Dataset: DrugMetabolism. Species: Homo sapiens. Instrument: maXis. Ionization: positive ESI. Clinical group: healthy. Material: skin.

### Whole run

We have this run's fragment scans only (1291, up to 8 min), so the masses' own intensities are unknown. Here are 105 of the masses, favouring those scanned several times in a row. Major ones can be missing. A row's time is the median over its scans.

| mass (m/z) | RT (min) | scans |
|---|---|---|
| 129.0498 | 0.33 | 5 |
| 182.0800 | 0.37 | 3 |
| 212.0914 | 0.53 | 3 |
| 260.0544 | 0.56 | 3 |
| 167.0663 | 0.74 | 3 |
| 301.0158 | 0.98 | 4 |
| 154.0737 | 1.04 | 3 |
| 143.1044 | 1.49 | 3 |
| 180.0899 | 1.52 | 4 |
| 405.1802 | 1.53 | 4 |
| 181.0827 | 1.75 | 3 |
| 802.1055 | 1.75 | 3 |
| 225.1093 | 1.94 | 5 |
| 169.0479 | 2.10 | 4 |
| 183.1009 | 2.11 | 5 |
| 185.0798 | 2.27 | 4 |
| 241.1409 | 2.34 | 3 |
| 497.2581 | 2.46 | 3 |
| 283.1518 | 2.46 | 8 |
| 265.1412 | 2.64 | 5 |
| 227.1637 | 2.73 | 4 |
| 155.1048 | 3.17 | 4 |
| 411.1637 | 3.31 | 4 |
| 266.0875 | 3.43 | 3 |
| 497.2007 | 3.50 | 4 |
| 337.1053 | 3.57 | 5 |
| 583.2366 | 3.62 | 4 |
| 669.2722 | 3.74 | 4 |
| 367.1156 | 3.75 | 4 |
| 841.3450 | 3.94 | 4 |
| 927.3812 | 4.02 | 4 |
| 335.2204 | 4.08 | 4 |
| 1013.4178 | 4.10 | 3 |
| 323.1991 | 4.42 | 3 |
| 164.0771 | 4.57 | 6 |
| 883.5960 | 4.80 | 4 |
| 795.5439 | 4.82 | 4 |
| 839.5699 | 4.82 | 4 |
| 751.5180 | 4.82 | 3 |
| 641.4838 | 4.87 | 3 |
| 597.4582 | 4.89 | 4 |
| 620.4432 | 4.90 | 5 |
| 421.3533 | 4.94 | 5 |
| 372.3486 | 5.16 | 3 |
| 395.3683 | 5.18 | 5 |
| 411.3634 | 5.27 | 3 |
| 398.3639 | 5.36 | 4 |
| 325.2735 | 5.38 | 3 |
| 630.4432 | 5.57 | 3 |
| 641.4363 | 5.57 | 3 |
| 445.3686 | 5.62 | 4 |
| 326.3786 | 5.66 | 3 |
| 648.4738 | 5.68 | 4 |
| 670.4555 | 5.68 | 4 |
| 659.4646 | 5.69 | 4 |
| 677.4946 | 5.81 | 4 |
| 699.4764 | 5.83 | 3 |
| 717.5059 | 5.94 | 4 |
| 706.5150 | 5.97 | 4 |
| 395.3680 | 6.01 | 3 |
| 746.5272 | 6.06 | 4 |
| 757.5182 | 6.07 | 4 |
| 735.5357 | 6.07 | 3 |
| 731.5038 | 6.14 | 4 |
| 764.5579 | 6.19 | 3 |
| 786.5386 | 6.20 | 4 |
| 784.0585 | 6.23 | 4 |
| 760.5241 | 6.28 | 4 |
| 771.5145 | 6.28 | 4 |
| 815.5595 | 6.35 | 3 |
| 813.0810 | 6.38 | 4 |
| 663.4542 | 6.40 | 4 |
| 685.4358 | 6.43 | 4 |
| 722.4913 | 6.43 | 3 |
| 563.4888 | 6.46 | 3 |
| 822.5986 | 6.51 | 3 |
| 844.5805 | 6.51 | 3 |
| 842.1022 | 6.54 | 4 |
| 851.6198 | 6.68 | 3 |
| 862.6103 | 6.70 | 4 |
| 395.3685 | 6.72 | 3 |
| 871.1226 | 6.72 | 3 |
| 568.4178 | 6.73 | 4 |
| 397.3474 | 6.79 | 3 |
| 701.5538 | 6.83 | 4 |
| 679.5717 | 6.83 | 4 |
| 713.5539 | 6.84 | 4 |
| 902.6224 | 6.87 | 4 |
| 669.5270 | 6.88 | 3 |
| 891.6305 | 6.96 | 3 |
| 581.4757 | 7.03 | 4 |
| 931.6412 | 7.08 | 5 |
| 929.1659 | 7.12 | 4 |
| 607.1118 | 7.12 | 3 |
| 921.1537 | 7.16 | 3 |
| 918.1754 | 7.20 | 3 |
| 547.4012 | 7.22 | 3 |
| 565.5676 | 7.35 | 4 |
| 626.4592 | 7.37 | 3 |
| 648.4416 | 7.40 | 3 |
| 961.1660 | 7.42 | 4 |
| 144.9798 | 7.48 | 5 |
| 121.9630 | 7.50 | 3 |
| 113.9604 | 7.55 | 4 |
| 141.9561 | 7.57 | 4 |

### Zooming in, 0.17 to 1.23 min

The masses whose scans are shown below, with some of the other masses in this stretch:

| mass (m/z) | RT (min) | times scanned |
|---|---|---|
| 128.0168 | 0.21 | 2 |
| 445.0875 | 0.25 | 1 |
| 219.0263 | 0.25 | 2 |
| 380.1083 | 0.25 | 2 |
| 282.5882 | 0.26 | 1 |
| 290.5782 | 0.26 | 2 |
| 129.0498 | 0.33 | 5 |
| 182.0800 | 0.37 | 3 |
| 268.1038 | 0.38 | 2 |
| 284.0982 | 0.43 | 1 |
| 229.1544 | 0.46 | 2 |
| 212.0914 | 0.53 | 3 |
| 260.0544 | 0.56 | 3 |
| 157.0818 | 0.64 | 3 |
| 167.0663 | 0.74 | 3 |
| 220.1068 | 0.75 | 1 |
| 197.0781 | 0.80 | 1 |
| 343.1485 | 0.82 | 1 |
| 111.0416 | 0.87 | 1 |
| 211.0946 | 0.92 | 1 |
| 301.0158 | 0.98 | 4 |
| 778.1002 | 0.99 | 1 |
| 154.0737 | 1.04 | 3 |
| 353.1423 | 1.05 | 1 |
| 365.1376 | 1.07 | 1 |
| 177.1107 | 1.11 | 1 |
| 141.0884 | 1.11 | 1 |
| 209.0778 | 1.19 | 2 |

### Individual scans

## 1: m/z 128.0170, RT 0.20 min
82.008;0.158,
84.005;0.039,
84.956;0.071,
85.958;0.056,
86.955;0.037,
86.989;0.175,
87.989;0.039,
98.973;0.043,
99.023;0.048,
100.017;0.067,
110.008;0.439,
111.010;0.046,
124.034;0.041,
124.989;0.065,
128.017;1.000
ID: Composition C5H6NOS+; not identified further. This scan alone may not settle the call.

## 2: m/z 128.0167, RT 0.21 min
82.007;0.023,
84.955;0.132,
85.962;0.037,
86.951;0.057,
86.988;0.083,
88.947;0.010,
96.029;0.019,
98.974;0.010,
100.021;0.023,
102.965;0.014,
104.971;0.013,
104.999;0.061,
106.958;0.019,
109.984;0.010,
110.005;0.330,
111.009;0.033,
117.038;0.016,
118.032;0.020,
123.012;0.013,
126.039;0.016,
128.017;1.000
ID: Tentatively Pyrithione, On1ccccc1=S (C5H5NOS, [M+H]+).
Peaks: 86.988 C3H3OS+ (C2H3N lost) | 100.021 C4H6NS+ (CO lost) | 110.005 C5H4NS+ (H2O lost) | 128.017 C5H6NOS+ precursor
Possible structures for C5H5NOS [M+H]+ (probability): Pyrithione, On1ccccc1=S, p=0.66 | other, p=0.34

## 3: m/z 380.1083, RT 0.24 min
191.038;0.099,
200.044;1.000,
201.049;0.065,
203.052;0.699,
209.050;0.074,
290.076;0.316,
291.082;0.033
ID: Tentative formulas, best first: C17H22N3O3S2+, score 0.28; C19H17F3NO4+, score 0.22. Precursor loses C6H12O6 to 200.044.

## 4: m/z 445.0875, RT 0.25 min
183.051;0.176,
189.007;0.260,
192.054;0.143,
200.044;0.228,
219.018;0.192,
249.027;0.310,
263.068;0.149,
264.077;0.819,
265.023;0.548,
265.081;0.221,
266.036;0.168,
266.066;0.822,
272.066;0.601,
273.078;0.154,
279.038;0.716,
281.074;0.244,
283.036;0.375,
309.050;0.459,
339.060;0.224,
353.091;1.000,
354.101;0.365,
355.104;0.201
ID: Likely metal adduct ion.

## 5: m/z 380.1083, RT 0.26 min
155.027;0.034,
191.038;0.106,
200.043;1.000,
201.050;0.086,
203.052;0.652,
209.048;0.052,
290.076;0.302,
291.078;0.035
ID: Tentative formulas, best first: C19H17F3NO4+, score 0.27. Precursor loses C6H12O6 to 200.043.

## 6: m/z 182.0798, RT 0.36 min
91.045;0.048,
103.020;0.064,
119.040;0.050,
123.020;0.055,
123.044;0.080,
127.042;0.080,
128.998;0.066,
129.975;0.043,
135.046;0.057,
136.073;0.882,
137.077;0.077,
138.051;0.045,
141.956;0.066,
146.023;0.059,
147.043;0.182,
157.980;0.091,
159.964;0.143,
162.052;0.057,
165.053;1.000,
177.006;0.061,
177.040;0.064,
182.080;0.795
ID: Composition C9H12NO3+; not identified further. This scan alone may not settle the call.
Peaks: 123.044 C7H7O2+ (C2H5NO lost) | 147.043 C9H7O2+ (H2O + NH3 lost) | 165.053 C9H9O3+ (NH3 lost) | 182.080 C9H12NO3+ precursor

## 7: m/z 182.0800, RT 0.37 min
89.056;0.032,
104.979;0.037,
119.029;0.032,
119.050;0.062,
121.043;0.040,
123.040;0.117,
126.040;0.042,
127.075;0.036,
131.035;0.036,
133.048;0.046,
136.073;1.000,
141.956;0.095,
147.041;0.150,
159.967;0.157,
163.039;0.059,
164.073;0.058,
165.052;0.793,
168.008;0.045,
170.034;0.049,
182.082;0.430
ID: Composition C9H12NO3+; not identified further. This scan alone may not settle the call.

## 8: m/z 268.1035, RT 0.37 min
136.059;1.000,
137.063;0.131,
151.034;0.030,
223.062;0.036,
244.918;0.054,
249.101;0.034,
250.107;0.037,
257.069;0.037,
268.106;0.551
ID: Tentatively Adenosine, Nc1ncnc2c1ncn2C1OC(CO)C(O)C1O or a related isomer (C10H13N5O4, [M+H]+). This scan alone may not settle the call.
Possible structures for C10H13N5O4 [M+H]+ (probability): Adenosine, Nc1ncnc2c1ncn2C1OC(CO)C(O)C1O, p=0.30 | other, p=0.70

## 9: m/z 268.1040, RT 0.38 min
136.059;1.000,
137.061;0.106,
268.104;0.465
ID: Ion C10H14N5O4+, likely [M+H]+ of C10H13N5O4; structure open.
Peaks: 136.059 C4H10NO4+ | 268.104 C10H14N5O4+ precursor
Possible structures for C10H13N5O4 [M+H]+ (probability): Adenosine, Nc1ncnc2c1ncn2C1OC(CO)C(O)C1O, p=0.35 | 2-(6-aminopurin-9-yl)-5-methoxyoxolane-3,4-diol, COC1OC(n2cnc3c(N)ncnc32)C(O)C1O, p=0.06 | other, p=0.59

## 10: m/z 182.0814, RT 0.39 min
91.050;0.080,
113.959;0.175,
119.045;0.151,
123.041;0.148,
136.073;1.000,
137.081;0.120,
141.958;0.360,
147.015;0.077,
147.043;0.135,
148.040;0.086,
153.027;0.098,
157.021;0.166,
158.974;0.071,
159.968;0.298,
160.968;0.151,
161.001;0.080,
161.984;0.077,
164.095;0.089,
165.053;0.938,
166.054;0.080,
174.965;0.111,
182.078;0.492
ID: Composition C9H12NO3+; not identified further. This scan alone may not settle the call.

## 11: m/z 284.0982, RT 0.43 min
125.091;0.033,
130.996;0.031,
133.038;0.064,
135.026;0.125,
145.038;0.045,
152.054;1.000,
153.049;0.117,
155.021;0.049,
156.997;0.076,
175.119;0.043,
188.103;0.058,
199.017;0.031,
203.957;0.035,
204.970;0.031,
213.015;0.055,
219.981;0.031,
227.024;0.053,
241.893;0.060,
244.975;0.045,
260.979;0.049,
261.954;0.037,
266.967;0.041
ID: Ion C10H14N5O5+, likely [M+H]+ of C10H13N5O5; structure open. This scan alone may not settle the call.
Peaks: 133.038 C7H5N2O+ | 145.038 C8H5N2O+ | 152.054 C4H10NO5+ | 153.049 C3H9N2O5+ | 188.103 C7H14N3O3+ (C3N2O2 lost)

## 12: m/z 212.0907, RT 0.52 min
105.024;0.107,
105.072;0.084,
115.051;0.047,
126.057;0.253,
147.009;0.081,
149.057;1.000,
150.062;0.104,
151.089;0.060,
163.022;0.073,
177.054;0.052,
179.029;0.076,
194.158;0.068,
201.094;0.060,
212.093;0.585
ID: Best ion formula, uncertain: C10H14NO4+. This scan alone may not settle the call. Much of the strong signal is not assigned to this ion.

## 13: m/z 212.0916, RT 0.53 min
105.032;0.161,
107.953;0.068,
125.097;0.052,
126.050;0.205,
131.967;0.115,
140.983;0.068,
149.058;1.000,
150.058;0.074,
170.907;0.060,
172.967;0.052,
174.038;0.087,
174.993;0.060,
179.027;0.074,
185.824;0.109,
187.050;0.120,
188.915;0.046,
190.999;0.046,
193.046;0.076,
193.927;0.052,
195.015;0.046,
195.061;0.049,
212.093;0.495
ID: Best ion formula, uncertain: C10H14NO4+.
Peaks: 105.032 C7H5O+ | 149.058 C9H9O2+ (CH5NO2 lost) | 212.093 C10H14NO4+ precursor
Possible structures for C10H10O4 [M+NH4]+ (probability): 2-formyloxyethyl benzoate, O=COCCOC(=O)c1ccccc1 (in silico), p=0.15 | other, p=0.85

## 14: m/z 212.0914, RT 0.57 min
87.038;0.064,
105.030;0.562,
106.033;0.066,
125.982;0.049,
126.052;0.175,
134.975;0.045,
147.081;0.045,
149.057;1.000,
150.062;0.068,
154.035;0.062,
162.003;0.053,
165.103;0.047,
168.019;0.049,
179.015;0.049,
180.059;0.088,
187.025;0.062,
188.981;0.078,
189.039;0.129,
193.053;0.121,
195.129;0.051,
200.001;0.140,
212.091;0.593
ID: Ion C10H14NO4+, likely [M+NH4]+ of C10H10O4; structure open. Much of the strong signal is not assigned to this ion.

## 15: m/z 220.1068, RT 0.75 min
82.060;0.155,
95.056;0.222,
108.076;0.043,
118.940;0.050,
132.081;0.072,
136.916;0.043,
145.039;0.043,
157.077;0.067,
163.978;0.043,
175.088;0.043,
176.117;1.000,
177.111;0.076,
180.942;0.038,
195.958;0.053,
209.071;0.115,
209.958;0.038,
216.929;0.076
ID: Precursor loses CO2 to 176.117. Low-mass fragments fit 132.081 C9H10N+.

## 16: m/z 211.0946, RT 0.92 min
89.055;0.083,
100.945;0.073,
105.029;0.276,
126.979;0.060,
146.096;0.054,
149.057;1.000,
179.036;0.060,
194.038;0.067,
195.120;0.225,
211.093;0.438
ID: Composition C11H15O4+; not identified further. This scan alone may not settle the call. Much of the strong signal is not assigned to this ion.

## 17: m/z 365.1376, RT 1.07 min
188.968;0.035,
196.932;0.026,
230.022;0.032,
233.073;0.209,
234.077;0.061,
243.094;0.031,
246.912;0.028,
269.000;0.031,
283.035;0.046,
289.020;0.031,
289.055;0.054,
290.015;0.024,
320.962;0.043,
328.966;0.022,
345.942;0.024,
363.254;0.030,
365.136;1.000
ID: Best ion formula, uncertain: C20H22NaO5+. Another ion of the same compound would help confirm this.

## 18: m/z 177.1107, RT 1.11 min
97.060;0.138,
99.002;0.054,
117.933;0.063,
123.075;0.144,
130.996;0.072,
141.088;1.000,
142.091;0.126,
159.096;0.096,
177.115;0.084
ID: Composition C8H17O4+; not identified further. This scan alone may not settle the call.

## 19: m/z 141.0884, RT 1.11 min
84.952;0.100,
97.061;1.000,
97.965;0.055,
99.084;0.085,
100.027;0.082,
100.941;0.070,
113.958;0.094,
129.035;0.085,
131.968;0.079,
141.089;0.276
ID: Best ion formula, uncertain: C6H14NaO2+. This scan alone may not settle the call.
Peaks: 97.061 C4H10NaO+ (C2H4O lost) | 141.089 C6H14NaO2+ precursor
Possible structures for C6H14O2 [M+Na]+ (probability): 2-Butoxyethanol, CCCCOCCO, p=0.15 | other, p=0.85

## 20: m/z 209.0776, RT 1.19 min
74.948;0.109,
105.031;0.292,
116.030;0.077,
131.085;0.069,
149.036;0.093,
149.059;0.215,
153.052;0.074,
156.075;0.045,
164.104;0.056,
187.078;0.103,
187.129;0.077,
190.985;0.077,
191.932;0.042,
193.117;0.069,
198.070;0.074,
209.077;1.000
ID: Best ion formula, uncertain: C9H14NaO4+. This scan alone may not settle the call.

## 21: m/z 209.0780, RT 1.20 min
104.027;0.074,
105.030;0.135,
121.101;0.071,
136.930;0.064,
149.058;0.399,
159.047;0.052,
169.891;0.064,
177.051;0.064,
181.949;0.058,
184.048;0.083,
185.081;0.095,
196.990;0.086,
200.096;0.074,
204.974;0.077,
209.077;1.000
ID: Best ion formula, uncertain: C9H14NaO4+.
Peaks: 105.030 C5H6NaO+ | 177.051 C8H10NaO3+ (CH4O lost) | 185.081 C9H13O4+ (HNa lost) | 209.077 C9H14NaO4+ precursor
Possible structures for C9H14O4 [M+Na]+ (probability): methyl 2-hydroxy-2-(2-oxocyclohexyl)acetate, COC(=O)C(O)C1CCCCC1=O, p=0.15 | other, p=0.85

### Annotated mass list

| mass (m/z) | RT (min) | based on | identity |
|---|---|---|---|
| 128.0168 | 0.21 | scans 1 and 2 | tentatively Pyrithione, C5H5NOS [M+H]+ |
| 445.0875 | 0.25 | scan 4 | probably a metal adduct ion |
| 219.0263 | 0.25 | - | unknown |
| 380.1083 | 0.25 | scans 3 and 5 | unknown |
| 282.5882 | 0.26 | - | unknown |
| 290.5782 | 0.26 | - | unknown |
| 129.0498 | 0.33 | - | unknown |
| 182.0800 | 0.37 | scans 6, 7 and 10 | probably C9H12NO3+ |
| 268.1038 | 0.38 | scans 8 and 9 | tentatively Adenosine or an isomer, C10H13N5O4 [M+H]+ |
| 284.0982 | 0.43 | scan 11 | probably C10H13N5O5 [M+H]+ |
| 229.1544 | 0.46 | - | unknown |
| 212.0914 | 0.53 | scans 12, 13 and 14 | probably C10H10O4 [M+NH4]+ (the spectrum may be mixed) |
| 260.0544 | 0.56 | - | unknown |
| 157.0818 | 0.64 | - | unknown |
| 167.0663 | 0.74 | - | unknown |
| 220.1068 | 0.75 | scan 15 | unknown |
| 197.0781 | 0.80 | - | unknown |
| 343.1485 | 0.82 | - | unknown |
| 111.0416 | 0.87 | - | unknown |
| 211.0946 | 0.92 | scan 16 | probably C11H15O4+ (the spectrum may be mixed) |
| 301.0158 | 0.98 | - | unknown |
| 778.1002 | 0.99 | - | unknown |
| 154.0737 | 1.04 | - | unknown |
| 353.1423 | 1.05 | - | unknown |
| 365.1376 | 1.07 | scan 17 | tentatively C20H22NaO5+ |
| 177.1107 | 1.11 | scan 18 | probably C8H17O4+ |
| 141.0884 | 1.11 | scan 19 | tentatively C6H14NaO2+ |
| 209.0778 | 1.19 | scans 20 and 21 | tentatively C9H14NaO4+ |